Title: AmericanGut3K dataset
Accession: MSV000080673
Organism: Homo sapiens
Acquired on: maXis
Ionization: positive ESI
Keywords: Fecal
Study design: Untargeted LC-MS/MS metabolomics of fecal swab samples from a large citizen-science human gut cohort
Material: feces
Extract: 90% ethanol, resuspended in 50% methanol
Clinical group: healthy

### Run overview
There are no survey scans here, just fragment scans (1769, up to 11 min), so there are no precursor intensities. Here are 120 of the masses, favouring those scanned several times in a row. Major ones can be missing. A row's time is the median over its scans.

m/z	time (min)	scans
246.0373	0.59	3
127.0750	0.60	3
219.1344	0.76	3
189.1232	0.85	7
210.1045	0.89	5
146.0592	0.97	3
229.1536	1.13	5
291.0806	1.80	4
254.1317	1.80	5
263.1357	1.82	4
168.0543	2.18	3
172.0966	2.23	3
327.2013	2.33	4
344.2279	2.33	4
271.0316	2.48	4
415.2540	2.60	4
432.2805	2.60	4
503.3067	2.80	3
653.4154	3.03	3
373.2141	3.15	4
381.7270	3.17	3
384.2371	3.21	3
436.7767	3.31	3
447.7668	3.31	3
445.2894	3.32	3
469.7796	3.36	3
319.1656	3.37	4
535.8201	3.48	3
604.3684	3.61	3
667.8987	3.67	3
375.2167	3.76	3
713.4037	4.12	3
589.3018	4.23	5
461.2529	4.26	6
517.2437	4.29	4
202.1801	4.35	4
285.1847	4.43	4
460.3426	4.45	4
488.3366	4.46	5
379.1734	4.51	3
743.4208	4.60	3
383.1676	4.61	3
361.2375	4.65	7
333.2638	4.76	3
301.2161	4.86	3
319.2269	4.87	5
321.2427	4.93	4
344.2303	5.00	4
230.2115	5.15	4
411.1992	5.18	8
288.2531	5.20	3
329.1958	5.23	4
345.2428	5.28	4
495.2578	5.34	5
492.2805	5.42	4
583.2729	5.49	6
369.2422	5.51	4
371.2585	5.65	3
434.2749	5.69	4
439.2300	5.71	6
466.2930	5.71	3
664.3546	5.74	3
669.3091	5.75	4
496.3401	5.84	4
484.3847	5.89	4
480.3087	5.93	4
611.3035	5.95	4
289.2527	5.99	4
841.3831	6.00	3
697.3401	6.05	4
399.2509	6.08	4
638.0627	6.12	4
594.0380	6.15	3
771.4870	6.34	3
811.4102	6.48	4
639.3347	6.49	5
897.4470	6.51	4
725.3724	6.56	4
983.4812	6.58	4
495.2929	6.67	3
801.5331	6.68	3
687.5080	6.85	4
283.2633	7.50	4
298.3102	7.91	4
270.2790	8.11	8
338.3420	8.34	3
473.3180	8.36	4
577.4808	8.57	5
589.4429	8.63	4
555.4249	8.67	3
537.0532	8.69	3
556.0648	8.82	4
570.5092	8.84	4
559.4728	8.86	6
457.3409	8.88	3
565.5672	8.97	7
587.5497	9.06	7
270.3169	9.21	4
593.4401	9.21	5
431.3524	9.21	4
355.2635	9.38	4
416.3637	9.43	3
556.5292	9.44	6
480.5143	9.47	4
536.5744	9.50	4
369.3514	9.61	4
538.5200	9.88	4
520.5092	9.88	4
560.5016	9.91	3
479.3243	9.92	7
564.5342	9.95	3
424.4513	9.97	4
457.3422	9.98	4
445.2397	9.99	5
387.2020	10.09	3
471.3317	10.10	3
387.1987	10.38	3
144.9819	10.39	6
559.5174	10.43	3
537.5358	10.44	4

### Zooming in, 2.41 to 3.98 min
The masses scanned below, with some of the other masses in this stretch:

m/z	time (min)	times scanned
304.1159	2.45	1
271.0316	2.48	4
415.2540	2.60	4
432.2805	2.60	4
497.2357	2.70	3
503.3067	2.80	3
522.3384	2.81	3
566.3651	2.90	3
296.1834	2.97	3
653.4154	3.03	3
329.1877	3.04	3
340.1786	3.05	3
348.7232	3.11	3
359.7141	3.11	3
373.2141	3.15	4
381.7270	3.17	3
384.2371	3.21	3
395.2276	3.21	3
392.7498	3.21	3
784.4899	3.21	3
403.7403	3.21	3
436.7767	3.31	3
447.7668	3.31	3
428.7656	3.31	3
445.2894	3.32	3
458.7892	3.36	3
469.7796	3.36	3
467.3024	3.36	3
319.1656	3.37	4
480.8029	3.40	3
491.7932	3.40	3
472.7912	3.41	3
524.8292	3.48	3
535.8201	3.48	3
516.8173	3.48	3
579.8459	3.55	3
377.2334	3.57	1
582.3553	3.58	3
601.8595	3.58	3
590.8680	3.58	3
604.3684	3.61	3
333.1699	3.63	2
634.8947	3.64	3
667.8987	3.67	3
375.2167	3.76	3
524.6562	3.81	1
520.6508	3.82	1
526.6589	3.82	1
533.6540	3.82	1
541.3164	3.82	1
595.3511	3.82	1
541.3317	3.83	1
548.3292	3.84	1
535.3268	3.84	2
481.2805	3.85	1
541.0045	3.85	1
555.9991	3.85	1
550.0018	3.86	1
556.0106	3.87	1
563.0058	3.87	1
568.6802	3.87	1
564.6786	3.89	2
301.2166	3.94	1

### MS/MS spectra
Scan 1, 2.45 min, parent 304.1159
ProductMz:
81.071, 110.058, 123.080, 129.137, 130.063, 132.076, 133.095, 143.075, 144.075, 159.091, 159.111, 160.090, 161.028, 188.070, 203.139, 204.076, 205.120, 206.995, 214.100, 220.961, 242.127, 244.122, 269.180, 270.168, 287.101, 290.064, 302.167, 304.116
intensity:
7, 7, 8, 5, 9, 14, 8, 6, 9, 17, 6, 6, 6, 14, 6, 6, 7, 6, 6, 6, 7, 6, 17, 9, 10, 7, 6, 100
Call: Tentative composition C14H19NNaO5+. This ion alone may not settle the call.

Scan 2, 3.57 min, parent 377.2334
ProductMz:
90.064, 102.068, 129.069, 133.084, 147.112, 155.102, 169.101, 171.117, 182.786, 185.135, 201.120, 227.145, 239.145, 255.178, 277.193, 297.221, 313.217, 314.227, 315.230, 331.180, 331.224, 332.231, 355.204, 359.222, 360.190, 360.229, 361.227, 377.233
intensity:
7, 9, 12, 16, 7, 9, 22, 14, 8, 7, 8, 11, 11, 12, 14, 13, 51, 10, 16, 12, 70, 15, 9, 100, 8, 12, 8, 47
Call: C22H33O5+; most likely C22H32O5 as [M+H]+. No structure assigned.
Peak formulas, by exact mass: 377.233 = C22H33O5+ precursor; 360.229 = C22H32O4+•; 359.222 = C22H31O4+ (H2O lost); 331.224 = C21H31O3+ (CH2O2 lost); 315.230 = C21H31O2+ (CH2O3 lost); 313.217 = C21H29O2+ (CH2O2 + H2O lost); 297.221 = C21H29O+ (CH4O4 lost); 277.193 = C21H25+; 171.117 = C13H15+; 169.101 = C13H13+; 129.069 = C10H9+

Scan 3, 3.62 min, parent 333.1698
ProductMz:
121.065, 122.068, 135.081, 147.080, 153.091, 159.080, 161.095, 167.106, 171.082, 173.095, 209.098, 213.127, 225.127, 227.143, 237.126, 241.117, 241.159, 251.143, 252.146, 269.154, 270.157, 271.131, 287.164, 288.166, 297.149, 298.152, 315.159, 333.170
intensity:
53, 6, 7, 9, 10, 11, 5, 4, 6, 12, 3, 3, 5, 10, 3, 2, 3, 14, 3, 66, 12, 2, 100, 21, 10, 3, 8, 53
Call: C19H25O5+; most likely C19H24O5 as [M+H]+. No structure assigned.
Peak formulas, by exact mass: 333.170 = C19H25O5+ precursor; 315.159 = C19H23O4+ (H2O lost); 297.149 = C19H21O3+ (2 H2O lost); 287.164 = C18H23O3+ (CH2O2 lost); 269.154 = C18H21O2+ (CH2O2 + H2O lost); 251.143 = C18H19O+; 227.143 = C16H19O+; 225.127 = C16H17O+; 173.095 = C12H13O+; 167.106 = C10H15O2+; 161.095 = C11H13O+; 159.080 = C11H11O+; 153.091 = C9H13O2+; 147.080 = C10H11O+; 121.065 = C8H9O+

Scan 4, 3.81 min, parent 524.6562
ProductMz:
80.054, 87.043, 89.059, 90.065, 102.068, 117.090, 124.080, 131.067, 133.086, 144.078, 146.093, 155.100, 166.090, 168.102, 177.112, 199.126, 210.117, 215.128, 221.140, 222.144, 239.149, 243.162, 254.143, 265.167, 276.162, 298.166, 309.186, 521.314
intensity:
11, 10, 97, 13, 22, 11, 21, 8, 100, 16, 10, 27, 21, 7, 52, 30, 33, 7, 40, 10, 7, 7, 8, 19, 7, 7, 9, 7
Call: Small ions: 133.086 C6H13O3+, 89.059 C4H9O2+, 87.043 C4H7O2+.

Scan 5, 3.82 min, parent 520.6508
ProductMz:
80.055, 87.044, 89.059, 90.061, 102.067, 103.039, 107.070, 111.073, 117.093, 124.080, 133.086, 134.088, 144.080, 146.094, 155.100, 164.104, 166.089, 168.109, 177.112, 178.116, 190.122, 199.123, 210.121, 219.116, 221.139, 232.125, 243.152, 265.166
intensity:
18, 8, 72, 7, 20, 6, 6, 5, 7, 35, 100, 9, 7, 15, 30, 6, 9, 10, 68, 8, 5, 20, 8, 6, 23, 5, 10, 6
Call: Small ions: 144.080 C10H10N+, 107.070 C4H11O3+, 103.039 C4H7O3+, 89.059 C4H9O2+, 87.044 C4H7O2+.

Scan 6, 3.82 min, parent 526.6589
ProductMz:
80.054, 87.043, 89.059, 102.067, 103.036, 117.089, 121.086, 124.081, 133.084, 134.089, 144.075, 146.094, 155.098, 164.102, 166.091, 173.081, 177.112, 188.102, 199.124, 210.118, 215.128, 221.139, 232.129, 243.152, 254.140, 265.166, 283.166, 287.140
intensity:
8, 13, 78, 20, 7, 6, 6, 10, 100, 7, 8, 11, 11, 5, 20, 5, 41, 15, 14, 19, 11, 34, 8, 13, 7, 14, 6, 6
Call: Small ions: 121.086 C5H13O3+, 89.059 C4H9O2+, 87.043 C4H7O2+.

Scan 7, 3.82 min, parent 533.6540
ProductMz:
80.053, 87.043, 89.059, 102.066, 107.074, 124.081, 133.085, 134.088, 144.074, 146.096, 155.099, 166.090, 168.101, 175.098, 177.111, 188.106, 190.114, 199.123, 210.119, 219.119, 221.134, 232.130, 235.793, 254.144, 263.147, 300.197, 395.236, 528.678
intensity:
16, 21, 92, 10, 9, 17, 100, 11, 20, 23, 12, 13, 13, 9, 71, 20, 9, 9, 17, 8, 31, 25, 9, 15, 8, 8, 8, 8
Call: Small ions: 146.096 C10H12N+, 89.059 C4H9O2+, 87.043 C4H7O2+.

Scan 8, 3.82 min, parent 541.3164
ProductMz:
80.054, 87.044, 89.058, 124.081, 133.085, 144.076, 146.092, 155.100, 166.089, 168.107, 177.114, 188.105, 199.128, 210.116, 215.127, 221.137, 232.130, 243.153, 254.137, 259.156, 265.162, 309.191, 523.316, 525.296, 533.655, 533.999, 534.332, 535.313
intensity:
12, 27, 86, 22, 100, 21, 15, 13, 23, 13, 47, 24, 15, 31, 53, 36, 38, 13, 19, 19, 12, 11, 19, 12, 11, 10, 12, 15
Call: Small ions: 144.076 C5H10N3O2+, 89.058 C4H9O2+, 87.044 C4H7O2+.

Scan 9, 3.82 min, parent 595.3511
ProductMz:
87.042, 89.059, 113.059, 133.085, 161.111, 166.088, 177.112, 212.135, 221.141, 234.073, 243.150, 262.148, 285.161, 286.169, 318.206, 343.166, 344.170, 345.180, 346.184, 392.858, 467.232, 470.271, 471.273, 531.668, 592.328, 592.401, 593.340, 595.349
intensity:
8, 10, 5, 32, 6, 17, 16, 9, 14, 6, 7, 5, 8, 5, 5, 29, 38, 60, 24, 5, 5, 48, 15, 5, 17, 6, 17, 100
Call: C33H47N4O6+; most likely C33H46N4O6 as [M+H]+. No structure assigned. A better scan would help confirm this.
Peak formulas, by exact mass: 595.349 = C33H47N4O6+ precursor; 467.232 = C30H31N2O3+; 345.180 = C19H25N2O4+; 318.206 = C19H28NO3+; 285.161 = C22H21+; 243.150 = C15H19N2O+; 234.073 = C10H10N4O3+•; 113.059 = C6H9O2+

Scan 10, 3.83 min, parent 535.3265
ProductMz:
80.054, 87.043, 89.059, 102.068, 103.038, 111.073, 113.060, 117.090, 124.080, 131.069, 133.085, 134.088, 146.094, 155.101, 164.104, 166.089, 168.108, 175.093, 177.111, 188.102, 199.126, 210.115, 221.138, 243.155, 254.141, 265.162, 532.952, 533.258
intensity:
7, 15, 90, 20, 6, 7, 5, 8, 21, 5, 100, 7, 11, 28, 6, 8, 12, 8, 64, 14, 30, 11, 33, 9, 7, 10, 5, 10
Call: Tentative composition C30H47O8+. A better scan would help confirm this.
Peak formulas, by exact mass: 131.069 = C6H11O3+; 117.090 = C6H13O2+; 113.060 = C6H9O2+; 103.038 = C4H7O3+; 87.043 = C4H7O2+

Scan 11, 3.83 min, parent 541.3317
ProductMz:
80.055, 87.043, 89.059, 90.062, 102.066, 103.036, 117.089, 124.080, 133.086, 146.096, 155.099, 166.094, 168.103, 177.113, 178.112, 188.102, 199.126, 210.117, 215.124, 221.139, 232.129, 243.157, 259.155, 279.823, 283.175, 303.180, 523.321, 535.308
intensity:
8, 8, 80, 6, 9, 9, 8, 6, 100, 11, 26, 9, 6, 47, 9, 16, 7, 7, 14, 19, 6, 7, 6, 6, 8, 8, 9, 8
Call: Small ions: 146.096 C10H12N+, 89.059 C4H9O2+, 87.043 C4H7O2+.

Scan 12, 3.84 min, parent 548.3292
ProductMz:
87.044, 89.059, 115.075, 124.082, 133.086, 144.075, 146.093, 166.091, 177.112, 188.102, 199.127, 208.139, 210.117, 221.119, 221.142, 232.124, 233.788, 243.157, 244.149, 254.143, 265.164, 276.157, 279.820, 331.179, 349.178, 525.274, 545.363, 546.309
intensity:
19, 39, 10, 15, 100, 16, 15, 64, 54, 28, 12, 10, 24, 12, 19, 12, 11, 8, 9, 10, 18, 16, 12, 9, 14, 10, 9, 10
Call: Tentatively O=C(O)CCOCCOCCOCCOCCOCCOCCOCCOCCOCCOCCO (C23H46O13, [M+NH4]+). A better scan would help confirm this.
Ranked candidates for C23H46O13 [M+NH4]+: 0.62 O=C(O)CCOCCOCCOCCOCCOCCOCCOCCOCCOCCOCCO; 0.38 something else
Peak formulas, by exact mass: 276.157 = C16H22NO3+; 265.164 = C12H25O6+; 243.157 = C13H23O4+; 232.124 = C18H16+•; 221.119 = C16H15N+•; 177.112 = C8H17O4+; 133.086 = C6H13O3+; 115.075 = C6H11O2+; 89.059 = C4H9O2+; 87.044 = C4H7O2+

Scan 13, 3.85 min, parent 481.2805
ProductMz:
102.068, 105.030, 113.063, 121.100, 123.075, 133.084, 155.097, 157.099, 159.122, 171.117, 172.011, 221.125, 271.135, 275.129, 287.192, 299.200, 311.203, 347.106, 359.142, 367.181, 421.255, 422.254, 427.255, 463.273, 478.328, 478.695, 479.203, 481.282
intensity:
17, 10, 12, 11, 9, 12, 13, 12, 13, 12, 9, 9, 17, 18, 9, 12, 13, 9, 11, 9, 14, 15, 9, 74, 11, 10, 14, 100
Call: Small ions: 171.117 C13H15+, 121.100 C9H13+.

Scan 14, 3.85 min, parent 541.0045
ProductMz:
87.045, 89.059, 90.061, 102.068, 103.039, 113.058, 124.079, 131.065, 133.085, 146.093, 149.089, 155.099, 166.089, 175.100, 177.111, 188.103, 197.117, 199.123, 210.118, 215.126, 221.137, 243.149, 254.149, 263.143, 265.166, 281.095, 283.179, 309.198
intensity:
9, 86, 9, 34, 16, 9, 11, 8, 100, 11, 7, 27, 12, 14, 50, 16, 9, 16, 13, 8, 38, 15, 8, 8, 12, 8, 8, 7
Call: Small ions: 103.039 C4H7O3+, 89.059 C4H9O2+.

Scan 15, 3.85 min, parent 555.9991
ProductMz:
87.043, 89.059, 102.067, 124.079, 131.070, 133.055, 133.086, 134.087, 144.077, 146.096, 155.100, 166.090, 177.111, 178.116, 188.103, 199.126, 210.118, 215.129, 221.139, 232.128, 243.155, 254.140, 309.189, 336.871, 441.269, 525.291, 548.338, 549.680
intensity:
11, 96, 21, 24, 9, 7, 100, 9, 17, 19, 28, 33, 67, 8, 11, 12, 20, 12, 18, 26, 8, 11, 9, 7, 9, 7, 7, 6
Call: Small ions: 146.096 C10H12N+, 89.059 C4H9O2+, 87.043 C4H7O2+.

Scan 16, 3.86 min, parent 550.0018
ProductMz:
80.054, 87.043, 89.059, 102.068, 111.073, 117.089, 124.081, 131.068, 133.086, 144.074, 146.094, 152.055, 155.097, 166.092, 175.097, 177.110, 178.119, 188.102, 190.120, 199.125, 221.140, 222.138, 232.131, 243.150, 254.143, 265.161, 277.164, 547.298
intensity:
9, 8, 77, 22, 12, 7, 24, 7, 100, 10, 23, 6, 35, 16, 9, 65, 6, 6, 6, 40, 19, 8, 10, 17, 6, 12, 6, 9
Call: Small ions: 133.086 C6H13O3+, 89.059 C4H9O2+, 87.043 C4H7O2+.

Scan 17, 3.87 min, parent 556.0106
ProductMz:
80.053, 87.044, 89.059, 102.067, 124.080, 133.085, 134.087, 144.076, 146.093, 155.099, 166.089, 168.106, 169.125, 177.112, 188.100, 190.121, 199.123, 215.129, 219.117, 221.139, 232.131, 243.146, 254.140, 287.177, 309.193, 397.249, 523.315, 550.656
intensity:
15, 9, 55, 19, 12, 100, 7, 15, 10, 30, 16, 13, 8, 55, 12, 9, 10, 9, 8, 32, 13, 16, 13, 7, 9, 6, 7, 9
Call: Small ions: 144.076 C5H10N3O2+, 89.059 C4H9O2+, 87.044 C4H7O2+.

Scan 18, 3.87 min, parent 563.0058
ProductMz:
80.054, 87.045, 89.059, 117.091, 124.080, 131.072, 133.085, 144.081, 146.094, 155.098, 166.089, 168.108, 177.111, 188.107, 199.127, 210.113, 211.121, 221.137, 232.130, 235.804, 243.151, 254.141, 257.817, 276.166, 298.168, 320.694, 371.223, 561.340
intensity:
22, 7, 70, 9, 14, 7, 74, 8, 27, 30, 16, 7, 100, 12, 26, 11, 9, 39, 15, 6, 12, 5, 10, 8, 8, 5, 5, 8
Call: Small ions: 144.081 C10H10N+, 89.059 C4H9O2+, 87.045 C4H7O2+.

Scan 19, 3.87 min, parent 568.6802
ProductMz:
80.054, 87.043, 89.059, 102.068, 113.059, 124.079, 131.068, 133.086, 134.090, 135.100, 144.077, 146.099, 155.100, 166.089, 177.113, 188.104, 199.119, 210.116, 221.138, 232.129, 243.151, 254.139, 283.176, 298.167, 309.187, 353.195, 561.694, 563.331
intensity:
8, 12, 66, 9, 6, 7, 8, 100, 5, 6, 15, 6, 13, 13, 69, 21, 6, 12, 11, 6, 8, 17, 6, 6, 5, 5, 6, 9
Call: Small ions: 133.086 C6H13O3+, 89.059 C4H9O2+.

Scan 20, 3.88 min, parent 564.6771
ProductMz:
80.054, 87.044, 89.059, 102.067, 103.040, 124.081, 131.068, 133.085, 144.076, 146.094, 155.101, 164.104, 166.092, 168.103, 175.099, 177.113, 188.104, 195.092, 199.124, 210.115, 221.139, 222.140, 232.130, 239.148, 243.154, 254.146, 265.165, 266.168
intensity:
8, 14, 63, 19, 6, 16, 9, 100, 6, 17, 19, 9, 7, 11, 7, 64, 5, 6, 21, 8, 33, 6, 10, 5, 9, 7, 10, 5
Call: Small ions: 144.076 C5H10N3O2+, 89.059 C4H9O2+, 87.044 C4H7O2+.

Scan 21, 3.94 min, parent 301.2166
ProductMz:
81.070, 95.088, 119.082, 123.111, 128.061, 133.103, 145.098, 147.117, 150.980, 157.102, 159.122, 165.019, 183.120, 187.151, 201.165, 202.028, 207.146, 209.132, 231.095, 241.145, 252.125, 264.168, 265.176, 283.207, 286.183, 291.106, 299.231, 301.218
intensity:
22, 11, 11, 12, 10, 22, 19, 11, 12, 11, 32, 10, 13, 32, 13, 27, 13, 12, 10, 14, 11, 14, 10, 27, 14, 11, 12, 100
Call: Small ions: 157.102 C12H13+, 147.117 C11H15+, 81.070 C6H9+.

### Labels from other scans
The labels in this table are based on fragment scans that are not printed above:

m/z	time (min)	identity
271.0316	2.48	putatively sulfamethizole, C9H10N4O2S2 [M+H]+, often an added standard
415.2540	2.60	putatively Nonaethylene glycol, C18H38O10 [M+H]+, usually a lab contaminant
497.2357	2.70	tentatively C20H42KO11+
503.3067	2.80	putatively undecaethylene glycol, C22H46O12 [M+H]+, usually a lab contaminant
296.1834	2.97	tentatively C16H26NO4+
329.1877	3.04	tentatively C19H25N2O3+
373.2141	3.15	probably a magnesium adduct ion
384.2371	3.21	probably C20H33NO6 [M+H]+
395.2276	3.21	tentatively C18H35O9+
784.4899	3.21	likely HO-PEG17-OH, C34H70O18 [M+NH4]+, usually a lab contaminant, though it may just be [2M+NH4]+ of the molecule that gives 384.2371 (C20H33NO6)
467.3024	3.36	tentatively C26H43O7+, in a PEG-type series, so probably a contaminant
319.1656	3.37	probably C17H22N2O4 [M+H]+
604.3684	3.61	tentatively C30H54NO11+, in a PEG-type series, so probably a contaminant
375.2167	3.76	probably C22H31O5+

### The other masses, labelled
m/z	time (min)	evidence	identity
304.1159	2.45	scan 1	tentatively C14H19NNaO5+
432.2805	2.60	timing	probably [M+NH4]+ of the molecule that gives 415.2540 (putatively Nonaethylene glycol), usually a lab contaminant
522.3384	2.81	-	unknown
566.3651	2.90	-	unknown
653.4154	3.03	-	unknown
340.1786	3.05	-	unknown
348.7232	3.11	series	likely a PEG-type polymer or detergent, one of a series 44.026 Da apart in neutral mass
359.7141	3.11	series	likely a PEG-type polymer or detergent, one of a series 44.026 Da apart in neutral mass
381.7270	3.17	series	likely a PEG-type polymer or detergent, one of a series 44.026 Da apart in neutral mass
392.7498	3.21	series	likely a PEG-type polymer or detergent, one of a series 44.026 Da apart in neutral mass
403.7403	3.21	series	likely a PEG-type polymer or detergent, one of a series 44.026 Da apart in neutral mass
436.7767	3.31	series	likely a PEG-type polymer or detergent, one of a series 44.026 Da apart in neutral mass
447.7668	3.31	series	likely a PEG-type polymer or detergent, one of a series 44.026 Da apart in neutral mass
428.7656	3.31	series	likely a PEG-type polymer or detergent, one of a series 44.026 Da apart in neutral mass
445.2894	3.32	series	likely a PEG-type polymer or detergent, one of a series 44.026 Da apart in neutral mass
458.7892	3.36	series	likely a PEG-type polymer or detergent, one of a series 44.026 Da apart in neutral mass
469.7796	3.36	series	likely a PEG-type polymer or detergent, one of a series 44.026 Da apart in neutral mass
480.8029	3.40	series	likely a PEG-type polymer or detergent, one of a series 44.026 Da apart in neutral mass
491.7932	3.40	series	likely a PEG-type polymer or detergent, one of a series 44.026 Da apart in neutral mass
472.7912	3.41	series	likely a PEG-type polymer or detergent, one of a series 44.026 Da apart in neutral mass
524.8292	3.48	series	likely a PEG-type polymer or detergent, one of a series 44.026 Da apart in neutral mass
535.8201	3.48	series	likely a PEG-type polymer or detergent, one of a series 44.026 Da apart in neutral mass
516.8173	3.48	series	likely a PEG-type polymer or detergent, one of a series 44.026 Da apart in neutral mass
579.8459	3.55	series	likely a PEG-type polymer or detergent, one of a series 44.026 Da apart in neutral mass
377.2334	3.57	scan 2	probably C22H32O5 [M+H]+
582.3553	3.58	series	likely a PEG-type polymer or detergent, one of a series 44.026 Da apart in neutral mass
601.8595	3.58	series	likely a PEG-type polymer or detergent, one of a series 44.026 Da apart in neutral mass
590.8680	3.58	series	likely a PEG-type polymer or detergent, one of a series 44.026 Da apart in neutral mass
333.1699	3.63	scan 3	probably C19H24O5 [M+H]+
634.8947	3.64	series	likely a PEG-type polymer or detergent, one of a series 44.026 Da apart in neutral mass
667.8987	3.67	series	likely a PEG-type polymer or detergent, one of a series 44.026 Da apart in neutral mass
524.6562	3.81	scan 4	unknown
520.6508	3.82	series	likely a PEG-type polymer or detergent, one of a series 44.026 Da apart in neutral mass
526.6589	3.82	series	likely a PEG-type polymer or detergent, one of a series 44.026 Da apart in neutral mass
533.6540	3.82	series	likely a PEG-type polymer or detergent, one of a series 44.026 Da apart in neutral mass
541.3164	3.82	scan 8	unknown
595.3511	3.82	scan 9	probably C33H46N4O6 [M+H]+
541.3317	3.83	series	likely a PEG-type polymer or detergent, one of a series 44.026 Da apart in neutral mass
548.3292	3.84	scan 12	tentatively O=C(O)CCOCCOCCOCCOCCOCCOCCOCCOCCOCCOCCO, C23H46O13 [M+NH4]+, usually a lab contaminant
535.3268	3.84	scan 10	tentatively C30H47O8+, in a PEG-type series, so probably a contaminant
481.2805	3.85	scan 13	unknown
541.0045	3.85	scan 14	unknown
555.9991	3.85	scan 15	unknown
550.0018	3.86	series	likely a PEG-type polymer or detergent, one of a series 44.026 Da apart in neutral mass
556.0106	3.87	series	likely a PEG-type polymer or detergent, one of a series 44.026 Da apart in neutral mass
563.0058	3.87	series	likely a PEG-type polymer or detergent, one of a series 44.026 Da apart in neutral mass
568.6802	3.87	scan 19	unknown
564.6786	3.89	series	likely a PEG-type polymer or detergent, one of a series 44.026 Da apart in neutral mass
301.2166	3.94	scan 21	unknown

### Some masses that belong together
- At 2.60 min, 2 masses probably come from one molecule, putatively Nonaethylene glycol (C18H38O10), usually a lab contaminant: 415.2540 [M+H]+ and 432.2805 [M+NH4]+.